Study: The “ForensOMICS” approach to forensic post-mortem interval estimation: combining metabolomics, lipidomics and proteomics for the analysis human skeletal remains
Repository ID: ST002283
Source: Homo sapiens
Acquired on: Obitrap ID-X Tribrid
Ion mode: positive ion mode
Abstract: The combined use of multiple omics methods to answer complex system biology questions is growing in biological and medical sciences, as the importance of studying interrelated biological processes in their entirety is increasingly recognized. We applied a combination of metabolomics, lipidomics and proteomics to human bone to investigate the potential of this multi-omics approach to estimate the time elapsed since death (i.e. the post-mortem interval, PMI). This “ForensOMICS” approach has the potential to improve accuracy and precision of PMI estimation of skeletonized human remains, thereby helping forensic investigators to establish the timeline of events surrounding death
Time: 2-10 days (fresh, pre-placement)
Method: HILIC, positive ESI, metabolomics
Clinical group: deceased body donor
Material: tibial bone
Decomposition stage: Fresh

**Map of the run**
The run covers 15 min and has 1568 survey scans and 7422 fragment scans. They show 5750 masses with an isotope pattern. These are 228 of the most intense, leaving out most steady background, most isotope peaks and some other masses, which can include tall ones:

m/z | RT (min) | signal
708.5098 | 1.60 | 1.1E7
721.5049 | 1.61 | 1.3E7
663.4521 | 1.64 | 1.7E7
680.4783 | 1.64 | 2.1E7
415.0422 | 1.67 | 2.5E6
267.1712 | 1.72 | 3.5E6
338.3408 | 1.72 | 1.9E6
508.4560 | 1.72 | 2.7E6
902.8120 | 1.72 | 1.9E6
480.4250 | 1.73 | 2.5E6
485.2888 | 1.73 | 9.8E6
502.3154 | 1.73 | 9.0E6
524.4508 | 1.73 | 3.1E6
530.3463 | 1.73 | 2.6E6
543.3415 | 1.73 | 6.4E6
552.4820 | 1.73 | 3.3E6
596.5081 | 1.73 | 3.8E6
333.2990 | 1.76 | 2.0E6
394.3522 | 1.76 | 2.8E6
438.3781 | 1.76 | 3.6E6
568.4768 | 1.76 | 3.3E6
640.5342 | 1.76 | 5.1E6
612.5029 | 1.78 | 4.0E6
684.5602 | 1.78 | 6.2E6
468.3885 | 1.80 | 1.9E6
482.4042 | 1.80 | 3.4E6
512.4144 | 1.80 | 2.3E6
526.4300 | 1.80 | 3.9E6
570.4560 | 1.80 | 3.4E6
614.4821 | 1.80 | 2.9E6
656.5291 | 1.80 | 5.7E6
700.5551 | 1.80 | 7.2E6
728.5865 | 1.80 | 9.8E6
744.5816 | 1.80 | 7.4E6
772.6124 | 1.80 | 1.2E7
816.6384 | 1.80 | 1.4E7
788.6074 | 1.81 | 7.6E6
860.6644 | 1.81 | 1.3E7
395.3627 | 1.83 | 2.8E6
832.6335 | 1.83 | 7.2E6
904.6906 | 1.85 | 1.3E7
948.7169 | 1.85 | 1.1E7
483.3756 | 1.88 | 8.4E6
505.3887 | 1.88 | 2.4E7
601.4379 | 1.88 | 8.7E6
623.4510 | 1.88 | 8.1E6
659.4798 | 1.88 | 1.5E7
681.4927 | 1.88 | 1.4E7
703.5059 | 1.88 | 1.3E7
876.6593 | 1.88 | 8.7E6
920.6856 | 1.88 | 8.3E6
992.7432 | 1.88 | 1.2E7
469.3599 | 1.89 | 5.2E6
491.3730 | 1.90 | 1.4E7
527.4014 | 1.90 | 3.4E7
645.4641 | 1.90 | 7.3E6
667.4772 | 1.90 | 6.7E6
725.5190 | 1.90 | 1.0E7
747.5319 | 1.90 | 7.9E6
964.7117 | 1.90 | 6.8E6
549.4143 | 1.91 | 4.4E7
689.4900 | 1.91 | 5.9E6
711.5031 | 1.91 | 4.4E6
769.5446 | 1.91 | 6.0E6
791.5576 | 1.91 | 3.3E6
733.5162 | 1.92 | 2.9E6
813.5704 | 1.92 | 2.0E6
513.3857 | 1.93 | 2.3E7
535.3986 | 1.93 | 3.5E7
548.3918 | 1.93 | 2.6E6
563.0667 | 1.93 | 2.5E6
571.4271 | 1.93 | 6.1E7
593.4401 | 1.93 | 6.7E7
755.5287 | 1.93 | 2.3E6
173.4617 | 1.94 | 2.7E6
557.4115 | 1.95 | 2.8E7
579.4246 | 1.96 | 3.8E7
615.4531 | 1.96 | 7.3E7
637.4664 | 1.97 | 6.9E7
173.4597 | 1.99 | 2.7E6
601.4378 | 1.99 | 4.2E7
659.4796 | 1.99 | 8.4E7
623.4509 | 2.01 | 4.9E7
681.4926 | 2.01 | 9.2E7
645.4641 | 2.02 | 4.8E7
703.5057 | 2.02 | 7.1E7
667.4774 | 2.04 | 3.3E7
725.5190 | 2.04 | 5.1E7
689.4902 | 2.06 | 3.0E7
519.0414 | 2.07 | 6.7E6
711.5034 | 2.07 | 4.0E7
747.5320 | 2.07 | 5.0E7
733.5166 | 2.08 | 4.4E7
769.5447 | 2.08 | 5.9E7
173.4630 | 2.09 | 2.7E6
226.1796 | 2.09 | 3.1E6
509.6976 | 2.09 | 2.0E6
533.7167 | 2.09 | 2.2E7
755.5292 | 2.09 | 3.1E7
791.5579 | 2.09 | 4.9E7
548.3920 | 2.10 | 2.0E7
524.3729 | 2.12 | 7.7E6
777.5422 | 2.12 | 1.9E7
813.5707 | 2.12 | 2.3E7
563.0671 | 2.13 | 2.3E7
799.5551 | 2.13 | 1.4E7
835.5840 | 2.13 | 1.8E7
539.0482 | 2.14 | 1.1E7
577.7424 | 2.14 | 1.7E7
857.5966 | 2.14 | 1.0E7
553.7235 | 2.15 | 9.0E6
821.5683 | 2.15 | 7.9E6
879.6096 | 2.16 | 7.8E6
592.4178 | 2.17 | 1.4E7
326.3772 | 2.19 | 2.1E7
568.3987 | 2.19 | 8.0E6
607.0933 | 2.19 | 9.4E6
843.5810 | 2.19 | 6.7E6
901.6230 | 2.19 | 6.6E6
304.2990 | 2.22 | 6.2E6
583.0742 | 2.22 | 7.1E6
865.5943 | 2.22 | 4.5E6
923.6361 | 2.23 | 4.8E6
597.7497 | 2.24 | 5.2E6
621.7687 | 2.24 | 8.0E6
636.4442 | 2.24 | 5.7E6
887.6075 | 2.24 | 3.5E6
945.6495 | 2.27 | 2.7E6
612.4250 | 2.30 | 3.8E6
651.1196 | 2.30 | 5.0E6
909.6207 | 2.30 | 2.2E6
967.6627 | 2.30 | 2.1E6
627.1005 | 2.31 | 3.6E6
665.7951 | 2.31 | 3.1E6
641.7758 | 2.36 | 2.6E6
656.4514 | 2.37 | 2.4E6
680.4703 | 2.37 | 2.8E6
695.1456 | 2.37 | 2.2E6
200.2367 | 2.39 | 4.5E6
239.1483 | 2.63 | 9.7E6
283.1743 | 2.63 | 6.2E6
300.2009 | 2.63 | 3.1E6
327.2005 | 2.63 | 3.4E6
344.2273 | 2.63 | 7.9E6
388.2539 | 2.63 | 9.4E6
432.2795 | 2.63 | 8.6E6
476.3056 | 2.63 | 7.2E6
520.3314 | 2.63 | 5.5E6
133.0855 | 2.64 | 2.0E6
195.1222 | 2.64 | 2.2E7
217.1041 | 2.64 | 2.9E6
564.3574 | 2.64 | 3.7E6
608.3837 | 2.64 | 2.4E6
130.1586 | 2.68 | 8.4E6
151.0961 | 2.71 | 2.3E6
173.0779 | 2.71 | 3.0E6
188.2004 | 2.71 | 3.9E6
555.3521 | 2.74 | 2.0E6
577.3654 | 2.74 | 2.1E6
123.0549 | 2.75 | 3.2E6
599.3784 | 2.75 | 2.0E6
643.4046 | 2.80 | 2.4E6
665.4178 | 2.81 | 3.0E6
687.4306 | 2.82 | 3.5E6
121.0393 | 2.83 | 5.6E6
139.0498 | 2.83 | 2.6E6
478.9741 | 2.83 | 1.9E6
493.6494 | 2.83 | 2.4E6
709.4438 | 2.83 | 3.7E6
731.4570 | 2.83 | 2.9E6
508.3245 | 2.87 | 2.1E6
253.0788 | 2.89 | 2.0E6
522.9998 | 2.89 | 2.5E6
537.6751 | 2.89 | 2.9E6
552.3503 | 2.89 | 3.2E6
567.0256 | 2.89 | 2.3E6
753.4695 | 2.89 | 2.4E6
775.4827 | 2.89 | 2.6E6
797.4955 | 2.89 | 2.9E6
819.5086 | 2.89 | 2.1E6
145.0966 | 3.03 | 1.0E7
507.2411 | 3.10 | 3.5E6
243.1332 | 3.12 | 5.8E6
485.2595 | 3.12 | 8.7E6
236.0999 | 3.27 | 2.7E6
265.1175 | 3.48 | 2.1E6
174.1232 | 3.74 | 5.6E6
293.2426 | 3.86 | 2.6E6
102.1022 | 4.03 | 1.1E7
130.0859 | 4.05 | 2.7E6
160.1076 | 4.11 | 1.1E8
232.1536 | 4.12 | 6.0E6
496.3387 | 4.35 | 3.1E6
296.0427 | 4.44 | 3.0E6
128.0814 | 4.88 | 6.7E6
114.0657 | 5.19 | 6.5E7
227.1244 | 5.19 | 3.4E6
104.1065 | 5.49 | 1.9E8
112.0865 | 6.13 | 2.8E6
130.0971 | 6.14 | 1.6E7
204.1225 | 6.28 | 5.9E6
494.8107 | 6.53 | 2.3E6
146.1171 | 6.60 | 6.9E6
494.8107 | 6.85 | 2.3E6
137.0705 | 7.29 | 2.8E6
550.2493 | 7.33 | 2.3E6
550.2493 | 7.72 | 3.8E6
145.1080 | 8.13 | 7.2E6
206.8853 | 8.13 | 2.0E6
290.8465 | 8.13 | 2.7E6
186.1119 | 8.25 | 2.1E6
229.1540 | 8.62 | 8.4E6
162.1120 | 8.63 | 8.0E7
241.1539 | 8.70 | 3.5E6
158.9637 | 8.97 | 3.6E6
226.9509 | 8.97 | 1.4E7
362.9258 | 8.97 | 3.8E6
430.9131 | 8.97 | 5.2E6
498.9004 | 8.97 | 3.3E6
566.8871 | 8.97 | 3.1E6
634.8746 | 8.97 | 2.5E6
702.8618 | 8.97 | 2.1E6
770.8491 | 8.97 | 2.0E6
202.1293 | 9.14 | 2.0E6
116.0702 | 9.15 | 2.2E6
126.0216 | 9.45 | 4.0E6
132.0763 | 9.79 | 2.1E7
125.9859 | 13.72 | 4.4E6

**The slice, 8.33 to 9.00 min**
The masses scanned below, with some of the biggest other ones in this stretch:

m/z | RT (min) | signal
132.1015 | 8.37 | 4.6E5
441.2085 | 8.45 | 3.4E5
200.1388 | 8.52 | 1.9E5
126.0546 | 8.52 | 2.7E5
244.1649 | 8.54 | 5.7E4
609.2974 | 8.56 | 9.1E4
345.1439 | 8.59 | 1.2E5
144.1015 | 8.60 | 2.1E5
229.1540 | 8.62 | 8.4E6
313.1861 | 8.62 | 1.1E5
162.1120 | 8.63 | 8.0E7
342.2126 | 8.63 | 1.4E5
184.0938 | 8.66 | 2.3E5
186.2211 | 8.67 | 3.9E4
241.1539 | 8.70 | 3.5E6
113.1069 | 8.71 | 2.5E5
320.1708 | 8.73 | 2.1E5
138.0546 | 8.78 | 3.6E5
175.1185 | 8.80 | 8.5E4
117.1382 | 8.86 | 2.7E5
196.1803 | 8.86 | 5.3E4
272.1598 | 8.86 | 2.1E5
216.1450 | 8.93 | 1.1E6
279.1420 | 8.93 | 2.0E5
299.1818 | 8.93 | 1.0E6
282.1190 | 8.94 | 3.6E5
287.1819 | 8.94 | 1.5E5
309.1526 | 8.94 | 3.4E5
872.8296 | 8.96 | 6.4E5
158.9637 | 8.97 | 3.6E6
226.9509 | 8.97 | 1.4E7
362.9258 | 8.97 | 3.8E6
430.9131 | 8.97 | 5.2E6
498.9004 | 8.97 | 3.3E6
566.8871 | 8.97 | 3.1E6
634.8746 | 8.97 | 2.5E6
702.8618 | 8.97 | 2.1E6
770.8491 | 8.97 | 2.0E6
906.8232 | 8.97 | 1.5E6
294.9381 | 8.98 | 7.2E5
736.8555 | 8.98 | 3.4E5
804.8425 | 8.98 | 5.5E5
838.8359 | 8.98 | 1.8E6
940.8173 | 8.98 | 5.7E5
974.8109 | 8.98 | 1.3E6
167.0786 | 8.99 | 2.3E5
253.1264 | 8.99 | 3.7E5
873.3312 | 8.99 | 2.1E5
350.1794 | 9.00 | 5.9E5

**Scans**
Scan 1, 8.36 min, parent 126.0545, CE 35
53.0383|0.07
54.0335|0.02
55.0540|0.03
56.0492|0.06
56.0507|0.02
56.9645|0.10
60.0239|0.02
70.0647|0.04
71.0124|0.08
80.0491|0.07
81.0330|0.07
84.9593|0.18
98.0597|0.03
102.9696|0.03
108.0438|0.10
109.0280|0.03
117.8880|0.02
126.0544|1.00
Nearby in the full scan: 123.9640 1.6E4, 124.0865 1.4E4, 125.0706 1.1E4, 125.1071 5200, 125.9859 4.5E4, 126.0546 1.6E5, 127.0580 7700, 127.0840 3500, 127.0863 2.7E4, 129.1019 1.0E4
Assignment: Ion C6H8NO2+, likely [M+H]+ of C6H7NO2; structure open. Estimated probability 0.79.
Possible structures for C6H7NO2 [M+H]+ (probability):
- 9% 7-methyl-4H-1,4-oxazepin-5-one, CC1=CC(=O)NC=CO1
- 6% 2-methyl-4H-1,4-oxazepin-5-one, CC1=CNC(=O)C=CO1
- 4% Cc1occc(=O)c1N (in silico)
- 3% 2-methyl-1,4-oxazepin-6-ol, CC1=CN=CC(O)=CO1
- 3% Cc1c(N)occc1=O (in silico)
- 75% none of these
Peaks:
- m/z 126.0544 C6H8NO2+ (precursor)
- m/z 109.0280 C6H5O2+ (NH3 lost)
- m/z 108.0438 C6H6NO+ (H2O lost)
- m/z 98.0597 C5H8NO+ (CO lost)
- m/z 81.0330 C5H5O+ (CH3NO lost)
- m/z 80.0491 C5H6N+ (CH2O2 lost)
- m/z 71.0124 C3H3O2+ (C3H5N lost)
- m/z 70.0647 C4H8N+ (C2O2 lost)
- m/z 56.0492 C3H6N+ (C3H2O2 lost)
- m/z 55.0540 C4H7+ (C2HNO2 lost)
- m/z 54.0335 C3H4N+ (C3H4O2 lost)
- m/z 53.0383 C4H5+ (C2H3NO2 lost)

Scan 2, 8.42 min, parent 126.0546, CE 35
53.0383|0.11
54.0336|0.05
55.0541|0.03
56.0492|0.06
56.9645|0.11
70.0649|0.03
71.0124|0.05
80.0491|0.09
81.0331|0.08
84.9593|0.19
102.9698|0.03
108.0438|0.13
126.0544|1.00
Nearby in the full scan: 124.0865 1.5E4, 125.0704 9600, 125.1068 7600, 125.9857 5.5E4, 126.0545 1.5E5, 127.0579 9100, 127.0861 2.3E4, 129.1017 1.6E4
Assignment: Ion C6H8NO2+, likely [M+H]+ of C6H7NO2; structure open. Estimated probability 0.77.
Possible structures for C6H7NO2 [M+H]+ (probability):
- 5% 2-methyl-4H-1,4-oxazepin-5-one, CC1=CNC(=O)C=CO1
- 4% 5-hydroxy-2-methyl-3H-pyridin-4-one, CC1=NC=C(O)C(=O)C1
- 3% 5-hydroxy-6-methyl-3H-pyridin-4-one, CC1=C(O)C(=O)CC=N1
- 88% none of these
Peaks:
- m/z 126.0544 C6H8NO2+ (precursor)
- m/z 108.0438 C6H6NO+ (H2O lost)
- m/z 81.0331 C5H5O+ (CH3NO lost)
- m/z 80.0491 C5H6N+ (CH2O2 lost)
- m/z 71.0124 C3H3O2+ (C3H5N lost)
- m/z 70.0649 C4H8N+ (C2O2 lost)
- m/z 56.0492 C3H6N+ (C3H2O2 lost)
- m/z 55.0541 C4H7+ (C2HNO2 lost)
- m/z 54.0336 C3H4N+ (C3H4O2 lost)
- m/z 53.0383 C4H5+ (C2H3NO2 lost)

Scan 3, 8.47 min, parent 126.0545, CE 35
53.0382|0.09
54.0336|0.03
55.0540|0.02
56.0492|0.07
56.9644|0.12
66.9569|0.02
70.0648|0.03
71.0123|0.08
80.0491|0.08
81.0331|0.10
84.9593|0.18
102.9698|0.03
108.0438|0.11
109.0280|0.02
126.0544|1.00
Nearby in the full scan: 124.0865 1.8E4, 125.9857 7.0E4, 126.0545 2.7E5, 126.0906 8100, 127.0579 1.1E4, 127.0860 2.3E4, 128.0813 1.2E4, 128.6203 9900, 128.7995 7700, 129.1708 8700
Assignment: Ion C6H8NO2+, likely [M+H]+ of C6H7NO2; structure open. Estimated probability 0.79.
Possible structures for C6H7NO2 [M+H]+ (probability):
- 9% 7-methyl-4H-1,4-oxazepin-5-one, CC1=CC(=O)NC=CO1
- 6% 2-methyl-4H-1,4-oxazepin-5-one, CC1=CNC(=O)C=CO1
- 4% Cc1occc(=O)c1N (in silico)
- 3% 2-methyl-1,4-oxazepin-6-ol, CC1=CN=CC(O)=CO1
- 3% Cc1c(N)occc1=O (in silico)
- 75% none of these
Peaks:
- m/z 126.0544 C6H8NO2+ (precursor)
- m/z 109.0280 C6H5O2+ (NH3 lost)
- m/z 108.0438 C6H6NO+ (H2O lost)
- m/z 81.0331 C5H5O+ (CH3NO lost)
- m/z 80.0491 C5H6N+ (CH2O2 lost)
- m/z 71.0123 C3H3O2+ (C3H5N lost)
- m/z 70.0648 C4H8N+ (C2O2 lost)
- m/z 56.0492 C3H6N+ (C3H2O2 lost)
- m/z 55.0540 C4H7+ (C2HNO2 lost)
- m/z 54.0336 C3H4N+ (C3H4O2 lost)
- m/z 53.0382 C4H5+ (C2H3NO2 lost)

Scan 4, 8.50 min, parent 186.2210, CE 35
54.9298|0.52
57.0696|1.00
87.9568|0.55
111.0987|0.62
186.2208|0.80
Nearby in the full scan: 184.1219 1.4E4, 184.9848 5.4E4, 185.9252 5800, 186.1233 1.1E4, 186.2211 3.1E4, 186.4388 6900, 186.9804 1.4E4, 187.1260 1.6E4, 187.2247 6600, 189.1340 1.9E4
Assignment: The ion is C12H28N+.

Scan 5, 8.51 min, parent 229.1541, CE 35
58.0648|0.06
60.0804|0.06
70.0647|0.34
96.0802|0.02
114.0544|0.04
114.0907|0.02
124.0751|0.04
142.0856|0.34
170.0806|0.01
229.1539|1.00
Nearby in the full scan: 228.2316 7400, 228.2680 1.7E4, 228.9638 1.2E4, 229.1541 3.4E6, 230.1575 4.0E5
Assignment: [M]+ of C11H21N2O3, probably Tmap, CC(C(=O)N1CCCC1C(=O)[O-])[N+](C)(C)C. Estimated probability 0.70. Likely class: Carboxylic acids and derivatives.
Possible structures for C11H20N2O3 [M]+ (probability):
- 70% Tmap, CC(C(=O)N1CCCC1C(=O)[O-])[N+](C)(C)C
- 30% none of these
Peaks:
- m/z 229.1539 C11H21N2O3+ (precursor)
- m/z 170.0806 C8H12NO3+ (C3H9N lost)
- m/z 142.0856 C7H12NO2+ (C4H9NO lost)
- m/z 124.0751 C7H10NO+ (C4H11NO2 lost)
- m/z 114.0907 C6H12NO+ (C5H9NO2 lost)
- m/z 114.0544 C5H8NO2+ (C6H13NO lost)
- m/z 96.0802 C6H10N+ (C5H11NO3 lost)
- m/z 70.0647 C4H8N+ pyrrolinium (proline/pyrrolidine immonium)
- m/z 60.0804 C3H10N+ protonated trimethylamine
- m/z 58.0648 C3H8N+ (C8H13NO3 lost)

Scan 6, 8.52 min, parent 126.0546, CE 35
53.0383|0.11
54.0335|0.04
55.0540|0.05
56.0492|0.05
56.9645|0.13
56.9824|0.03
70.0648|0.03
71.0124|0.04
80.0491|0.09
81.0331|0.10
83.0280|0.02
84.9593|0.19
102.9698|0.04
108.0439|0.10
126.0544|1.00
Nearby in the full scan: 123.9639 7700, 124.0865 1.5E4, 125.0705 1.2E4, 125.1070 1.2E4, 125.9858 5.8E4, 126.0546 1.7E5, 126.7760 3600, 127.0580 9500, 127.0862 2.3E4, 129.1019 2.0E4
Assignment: Ion C6H8NO2+, likely [M+H]+ of C6H7NO2; structure open. Estimated probability 0.79.
Possible structures for C6H7NO2 [M+H]+ (probability):
- 9% 7-methyl-4H-1,4-oxazepin-5-one, CC1=CC(=O)NC=CO1
- 6% 2-methyl-4H-1,4-oxazepin-5-one, CC1=CNC(=O)C=CO1
- 4% Cc1occc(=O)c1N (in silico)
- 3% 2-methyl-1,4-oxazepin-6-ol, CC1=CN=CC(O)=CO1
- 3% Cc1c(N)occc1=O (in silico)
- 75% none of these
Peaks:
- m/z 126.0544 C6H8NO2+ (precursor)
- m/z 108.0439 C6H6NO+ (H2O lost)
- m/z 81.0331 C5H5O+ (CH3NO lost)
- m/z 80.0491 C5H6N+ (CH2O2 lost)
- m/z 71.0124 C3H3O2+ (C3H5N lost)
- m/z 70.0648 C4H8N+ (C2O2 lost)
- m/z 56.0492 C3H6N+ (C3H2O2 lost)
- m/z 55.0540 C4H7+ (C2HNO2 lost)
- m/z 54.0335 C3H4N+ (C3H4O2 lost)
- m/z 53.0383 C4H5+ (C2H3NO2 lost)

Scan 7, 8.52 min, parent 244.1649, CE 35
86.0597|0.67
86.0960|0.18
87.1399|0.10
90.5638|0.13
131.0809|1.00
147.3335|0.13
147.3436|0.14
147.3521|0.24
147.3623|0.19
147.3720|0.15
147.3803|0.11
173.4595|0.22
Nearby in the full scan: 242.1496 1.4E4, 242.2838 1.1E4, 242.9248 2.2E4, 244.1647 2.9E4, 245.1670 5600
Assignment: Ion C11H22N3O3+, likely [M+H]+ of C11H21N3O3; structure open. Estimated probability 0.98. Likely class: Carboxylic acids and derivatives.
Possible structures for C11H21N3O3 [M+H]+ (probability):
- 7% CCC(C)C(N)C(=O)N1CC(O)CC1C(N)=O
- 3% CC(C)CC(N)C(=O)N1CC(O)CC1C(N)=O (in silico)
- 90% none of these
Peaks:
- m/z 131.0809 C5H11N2O2+ (C6H11NO lost)
- m/z 86.0960 C5H12N+ (C6H10N2O3 lost)
- m/z 86.0597 C4H8NO+ (C7H14N2O2 lost)

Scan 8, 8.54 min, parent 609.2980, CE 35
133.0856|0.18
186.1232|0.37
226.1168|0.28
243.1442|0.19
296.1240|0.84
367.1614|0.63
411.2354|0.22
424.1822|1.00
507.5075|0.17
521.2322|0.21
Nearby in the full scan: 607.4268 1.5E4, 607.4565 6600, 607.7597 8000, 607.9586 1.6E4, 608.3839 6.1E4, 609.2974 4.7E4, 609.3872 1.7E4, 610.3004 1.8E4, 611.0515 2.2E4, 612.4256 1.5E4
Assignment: Ion C26H41N8O9+, likely [M+H]+ of C26H40N8O9; structure open. Estimated probability 0.70.
Peaks:
- m/z 521.2322 C23H33N6O8+ (C3H8N2O lost)
- m/z 424.1822 C20H28N2O8+•
- m/z 296.1240 C14H14N7O+
- m/z 243.1442 C10H19N4O3+
- m/z 226.1168 C10H16N3O3+
- m/z 186.1232 C8H16N3O2+
- m/z 133.0856 C6H13O3+

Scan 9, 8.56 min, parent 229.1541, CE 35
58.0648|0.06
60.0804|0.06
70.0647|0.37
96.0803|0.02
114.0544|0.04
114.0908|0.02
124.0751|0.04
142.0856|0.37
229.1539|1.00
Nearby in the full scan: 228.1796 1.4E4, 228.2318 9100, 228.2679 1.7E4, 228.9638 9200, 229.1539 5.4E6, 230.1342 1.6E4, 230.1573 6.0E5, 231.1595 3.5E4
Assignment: Tentatively Tmap, CC(C(=O)N1CCCC1C(=O)[O-])[N+](C)(C)C (C11H21N2O3, [M]+). Estimated probability 0.70. Likely class: Carboxylic acids and derivatives.
Possible structures for C11H20N2O3 [M]+ (probability):
- 70% Tmap, CC(C(=O)N1CCCC1C(=O)[O-])[N+](C)(C)C
- 30% none of these
Peaks:
- m/z 229.1539 C11H21N2O3+ (precursor)
- m/z 142.0856 C7H12NO2+ (C4H9NO lost)
- m/z 124.0751 C7H10NO+ (C4H11NO2 lost)
- m/z 114.0908 C6H12NO+ (C5H9NO2 lost)
- m/z 114.0544 C5H8NO2+ (C6H13NO lost)
- m/z 96.0803 C6H10N+ (C5H11NO3 lost)
- m/z 70.0647 C4H8N+ (C7H13NO3 lost)
- m/z 60.0804 C3H10N+ (C8H11NO3 lost)
- m/z 58.0648 C3H8N+ (C8H13NO3 lost)

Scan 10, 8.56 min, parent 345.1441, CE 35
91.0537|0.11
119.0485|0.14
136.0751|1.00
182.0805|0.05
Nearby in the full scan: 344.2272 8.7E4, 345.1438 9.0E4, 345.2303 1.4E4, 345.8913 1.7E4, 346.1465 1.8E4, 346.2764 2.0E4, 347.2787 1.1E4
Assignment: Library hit: Tyr-Tyr; C18H20N2O5; [M+H]+; NC(Cc1ccc(O)cc1)C(O)=NC(Cc1ccc(O)cc1)C(=O)O. A positional isomer or stereoisomer could give the same spectrum. (Organic acids and derivatives > Carboxylic acids and derivatives).
Peaks:
- m/z 182.0805 C9H12NO3+ (C9H9NO2 lost)
- m/z 136.0751 C8H10NO+ tyrosine immonium
- m/z 119.0485 C8H7O+
- m/z 91.0537 C7H7+ benzyl/tropylium

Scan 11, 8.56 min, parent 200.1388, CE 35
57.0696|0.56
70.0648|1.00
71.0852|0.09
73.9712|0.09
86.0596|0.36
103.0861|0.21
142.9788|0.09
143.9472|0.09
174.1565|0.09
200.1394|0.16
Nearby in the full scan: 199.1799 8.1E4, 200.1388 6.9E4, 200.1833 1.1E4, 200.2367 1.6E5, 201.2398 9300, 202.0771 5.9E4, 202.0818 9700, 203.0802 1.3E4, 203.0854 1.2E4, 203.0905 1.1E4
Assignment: Ion C9H18N3O2+, likely [M+H]+ of C9H17N3O2; structure open. Estimated probability 0.87. Likely class: Carboxylic acids and derivatives. The spectrum may be mixed.
Possible structures for C9H17N3O2 [M+H]+ (probability):
- 19% N-(4-amino-4-oxobutyl)pyrrolidine-2-carboxamide, NC(=O)CCCNC(=O)C1CCCN1
- 4% 2-amino-N-(4-amino-4-oxobutyl)pent-4-enamide, C=CCC(N)C(=O)NCCCC(N)=O
- 77% none of these
Peaks:
- m/z 200.1394 C9H18N3O2+ (precursor)
- m/z 103.0861 C4H11N2O+ (C5H7NO lost)
- m/z 86.0596 C4H8NO+ (C5H10N2O lost)
- m/z 71.0852 C5H11+ (C4H7N3O2 lost)
- m/z 70.0648 C4H8N+ (C5H10N2O2 lost)
- m/z 57.0696 C4H9+ (C5H9N3O2 lost)

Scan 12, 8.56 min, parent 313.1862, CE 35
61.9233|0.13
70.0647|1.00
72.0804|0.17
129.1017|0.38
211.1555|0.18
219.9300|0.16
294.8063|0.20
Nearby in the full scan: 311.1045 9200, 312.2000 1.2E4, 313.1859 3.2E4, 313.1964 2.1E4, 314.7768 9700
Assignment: Ion formula probably C14H25N4O4+. Estimated probability 0.66.
Peaks:
- m/z 129.1017 C6H13N2O+ (C8H12N2O3 lost)
- m/z 72.0804 C4H10N+
- m/z 70.0647 C4H8N+

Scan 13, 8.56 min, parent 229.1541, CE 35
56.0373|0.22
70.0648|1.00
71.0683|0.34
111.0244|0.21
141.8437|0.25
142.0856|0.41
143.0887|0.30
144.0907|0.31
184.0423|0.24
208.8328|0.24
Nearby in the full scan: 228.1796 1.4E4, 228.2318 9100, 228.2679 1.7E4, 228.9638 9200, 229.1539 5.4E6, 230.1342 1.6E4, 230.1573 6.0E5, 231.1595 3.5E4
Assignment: Ion formula probably C11H21N2O3+.

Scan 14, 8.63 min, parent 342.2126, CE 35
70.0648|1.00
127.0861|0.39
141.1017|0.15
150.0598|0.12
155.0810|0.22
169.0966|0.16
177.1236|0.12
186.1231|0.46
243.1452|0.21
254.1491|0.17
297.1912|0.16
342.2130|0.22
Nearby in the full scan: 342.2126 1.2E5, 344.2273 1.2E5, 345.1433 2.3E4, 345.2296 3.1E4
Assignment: Ion C15H28N5O4+, likely [M+H]+ of C15H27N5O4; structure open. Estimated probability 0.98. Likely class: Polypeptides.
Peaks:
- m/z 342.2130 C15H28N5O4+ (precursor)
- m/z 297.1912 C14H25N4O3+ (CH3NO lost)
- m/z 254.1491 C12H20N3O3+ (C3H8N2O lost)
- m/z 186.1231 C8H16N3O2+ (C7H12N2O2 lost)
- m/z 169.0966 C8H13N2O2+ (C7H15N3O2 lost)
- m/z 155.0810 C7H11N2O2+ (C8H17N3O2 lost)
- m/z 141.1017 C7H13N2O+
- m/z 127.0861 C6H11N2O+
- m/z 70.0648 C4H8N+

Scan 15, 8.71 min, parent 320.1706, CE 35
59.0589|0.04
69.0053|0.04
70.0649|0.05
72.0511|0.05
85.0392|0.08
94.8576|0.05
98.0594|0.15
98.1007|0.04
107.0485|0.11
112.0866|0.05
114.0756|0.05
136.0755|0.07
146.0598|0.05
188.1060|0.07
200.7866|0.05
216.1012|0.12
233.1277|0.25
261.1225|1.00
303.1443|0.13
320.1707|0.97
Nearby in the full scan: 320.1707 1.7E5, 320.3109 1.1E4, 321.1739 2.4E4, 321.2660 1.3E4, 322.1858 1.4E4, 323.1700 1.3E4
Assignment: Ion C15H22N5O3+, likely [M+H]+ of C15H21N5O3; structure open. Estimated probability 0.96.
Possible structures for C15H21N5O3 [M+H]+ (probability):
- 45% N=C(N)NCCCC1NC(=O)C(Cc2ccc(O)cc2)NC1=O
- 55% none of these
Peaks:
- m/z 320.1707 C15H22N5O3+ (precursor)
- m/z 303.1443 C15H19N4O3+ (NH3 lost)
- m/z 261.1225 C14H17N2O3+ (CH5N3 lost)
- m/z 233.1277 C13H17N2O2+ (C2H5N3O lost)
- m/z 216.1012 C13H14NO2+ (C2H8N4O lost)
- m/z 188.1060 C12H14NO+ (C3H8N4O2 lost)
- m/z 146.0598 C9H8NO+ (C6H14N4O2 lost)
- m/z 136.0755 C8H10NO+ (C7H12N4O2 lost)
- m/z 112.0866 C5H10N3+
- m/z 107.0485 C7H7O+
- m/z 98.0594 C5H8NO+
- m/z 85.0392 C3H5N2O+
- m/z 70.0649 C4H8N+

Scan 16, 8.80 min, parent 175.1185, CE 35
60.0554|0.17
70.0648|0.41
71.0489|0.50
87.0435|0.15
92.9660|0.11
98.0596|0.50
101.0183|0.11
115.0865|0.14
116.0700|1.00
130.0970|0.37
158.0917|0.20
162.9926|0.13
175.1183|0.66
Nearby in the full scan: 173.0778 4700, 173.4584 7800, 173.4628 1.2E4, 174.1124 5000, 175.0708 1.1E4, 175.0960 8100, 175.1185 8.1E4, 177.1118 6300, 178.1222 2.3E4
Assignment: Tentative: Arginine (C6H14N4O2, [M+H]+), N=C(N)NCCCC(N)C(=O)O, or a close isomer. (Organic acids and derivatives > Carboxylic acids and derivatives).
Peaks:
- m/z 175.1183 C6H15N4O2+ (precursor)
- m/z 158.0917 C6H12N3O2+ (NH3 lost)
- m/z 130.0970 C5H12N3O+ (CH3NO lost)
- m/z 116.0700 C5H10NO2+ (CH5N3 lost)
- m/z 115.0865 C5H11N2O+ (CH4N2O lost)
- m/z 98.0596 C5H8NO+ (CH7N3O lost)
- m/z 71.0489 C4H7O+ (C2H8N4O lost)
- m/z 70.0648 C4H8N+ (C2H7N3O2 lost)

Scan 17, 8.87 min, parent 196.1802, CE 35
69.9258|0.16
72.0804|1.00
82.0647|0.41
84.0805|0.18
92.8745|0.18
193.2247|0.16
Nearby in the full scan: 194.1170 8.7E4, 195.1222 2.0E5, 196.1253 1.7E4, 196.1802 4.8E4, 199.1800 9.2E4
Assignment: The ion is C11H22N3+. Estimated probability 0.99.
Possible structures for C11H21N3 [M+H]+ (probability):
- 15% NCCCCNCCCn1cccc1 (in silico)
- 85% none of these
Peaks:
- m/z 84.0805 C5H10N+ (C6H12N2 lost)
- m/z 82.0647 C5H8N+ (C6H14N2 lost)
- m/z 72.0804 C4H10N+ (C7H12N2 lost)

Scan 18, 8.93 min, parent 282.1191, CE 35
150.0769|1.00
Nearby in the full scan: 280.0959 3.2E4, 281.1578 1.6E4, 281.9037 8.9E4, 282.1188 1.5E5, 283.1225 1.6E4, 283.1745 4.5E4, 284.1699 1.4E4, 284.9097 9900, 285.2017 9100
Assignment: Ion formula probably C11H16N5O4+. Estimated probability 0.78.
Peaks:
- m/z 150.0769 C6H8N5+ (C5H8O4 lost)

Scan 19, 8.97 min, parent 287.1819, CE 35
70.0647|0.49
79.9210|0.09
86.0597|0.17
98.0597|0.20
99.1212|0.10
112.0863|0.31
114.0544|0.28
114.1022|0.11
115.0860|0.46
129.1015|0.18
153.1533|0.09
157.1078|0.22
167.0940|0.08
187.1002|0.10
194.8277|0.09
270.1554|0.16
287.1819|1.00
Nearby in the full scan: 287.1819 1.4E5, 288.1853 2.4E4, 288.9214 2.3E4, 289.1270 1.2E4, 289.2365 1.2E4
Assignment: Ion C11H23N6O3+, likely [M+H]+ of C11H22N6O3; structure open. Estimated probability 0.96. Likely class: Carboxylic acids and derivatives.
Peaks:
- m/z 287.1819 C11H23N6O3+ (precursor)
- m/z 270.1554 C11H20N5O3+ (NH3 lost)
- m/z 157.1078 C6H13N4O+ (C5H10N2O2 lost)
- m/z 129.1015 C6H13N2O+ (C5H10N4O2 lost)
- m/z 115.0860 C5H11N2O+ (C6H12N4O2 lost)
- m/z 114.1022 C5H12N3+ (C6H11N3O3 lost)
- m/z 114.0544 C5H8NO2+ (C6H15N5O lost)
- m/z 112.0863 C5H10N3+ (C6H13N3O3 lost)
- m/z 98.0597 C5H8NO+ (C6H15N5O2 lost)
- m/z 86.0597 C4H8NO+
- m/z 70.0647 C4H8N+

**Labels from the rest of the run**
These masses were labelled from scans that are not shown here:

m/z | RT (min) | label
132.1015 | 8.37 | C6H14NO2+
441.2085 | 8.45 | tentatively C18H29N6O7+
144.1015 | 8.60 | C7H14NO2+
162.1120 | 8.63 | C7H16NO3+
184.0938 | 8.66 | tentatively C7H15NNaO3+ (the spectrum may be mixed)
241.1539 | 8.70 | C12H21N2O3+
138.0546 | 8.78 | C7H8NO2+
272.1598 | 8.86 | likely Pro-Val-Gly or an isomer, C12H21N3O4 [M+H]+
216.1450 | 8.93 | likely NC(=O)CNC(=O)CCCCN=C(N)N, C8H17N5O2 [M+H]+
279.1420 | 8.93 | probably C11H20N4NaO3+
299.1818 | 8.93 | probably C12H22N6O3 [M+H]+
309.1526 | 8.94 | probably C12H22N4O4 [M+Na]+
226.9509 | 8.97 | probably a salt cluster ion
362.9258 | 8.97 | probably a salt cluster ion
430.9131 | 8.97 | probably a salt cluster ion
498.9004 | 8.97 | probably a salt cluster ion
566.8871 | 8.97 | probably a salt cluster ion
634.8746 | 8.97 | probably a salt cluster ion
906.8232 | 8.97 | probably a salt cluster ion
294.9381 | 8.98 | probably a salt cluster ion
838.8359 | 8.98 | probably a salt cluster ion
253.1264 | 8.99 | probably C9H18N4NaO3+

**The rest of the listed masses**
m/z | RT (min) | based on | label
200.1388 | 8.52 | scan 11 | probably C9H17N3O2 [M+H]+ (the spectrum may be mixed)
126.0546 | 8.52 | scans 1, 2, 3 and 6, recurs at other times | probably C6H7NO2 [M+H]+ (perhaps background, or a peak's tail)
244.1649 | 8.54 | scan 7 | probably C11H21N3O3 [M+H]+
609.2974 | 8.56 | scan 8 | probably C26H40N8O9 [M+H]+
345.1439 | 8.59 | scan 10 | putatively Tyr-Tyr, C18H20N2O5 [M+H]+
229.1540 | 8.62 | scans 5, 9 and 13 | likely Tmap, C11H21N2O3 [M]+
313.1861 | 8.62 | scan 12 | tentatively C14H25N4O4+
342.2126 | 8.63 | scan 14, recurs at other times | probably C15H27N5O4 [M+H]+ (perhaps background, or a peak's tail)
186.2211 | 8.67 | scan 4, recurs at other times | probably C12H28N+ (perhaps background, or a peak's tail)
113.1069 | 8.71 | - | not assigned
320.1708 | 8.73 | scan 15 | probably C15H21N5O3 [M+H]+
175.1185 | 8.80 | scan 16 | tentatively Arginine or an isomer, C6H14N4O2 [M+H]+
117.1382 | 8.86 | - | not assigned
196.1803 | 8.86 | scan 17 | C11H22N3+
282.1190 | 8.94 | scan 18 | tentatively C11H16N5O4+
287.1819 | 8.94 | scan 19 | probably C11H22N6O3 [M+H]+
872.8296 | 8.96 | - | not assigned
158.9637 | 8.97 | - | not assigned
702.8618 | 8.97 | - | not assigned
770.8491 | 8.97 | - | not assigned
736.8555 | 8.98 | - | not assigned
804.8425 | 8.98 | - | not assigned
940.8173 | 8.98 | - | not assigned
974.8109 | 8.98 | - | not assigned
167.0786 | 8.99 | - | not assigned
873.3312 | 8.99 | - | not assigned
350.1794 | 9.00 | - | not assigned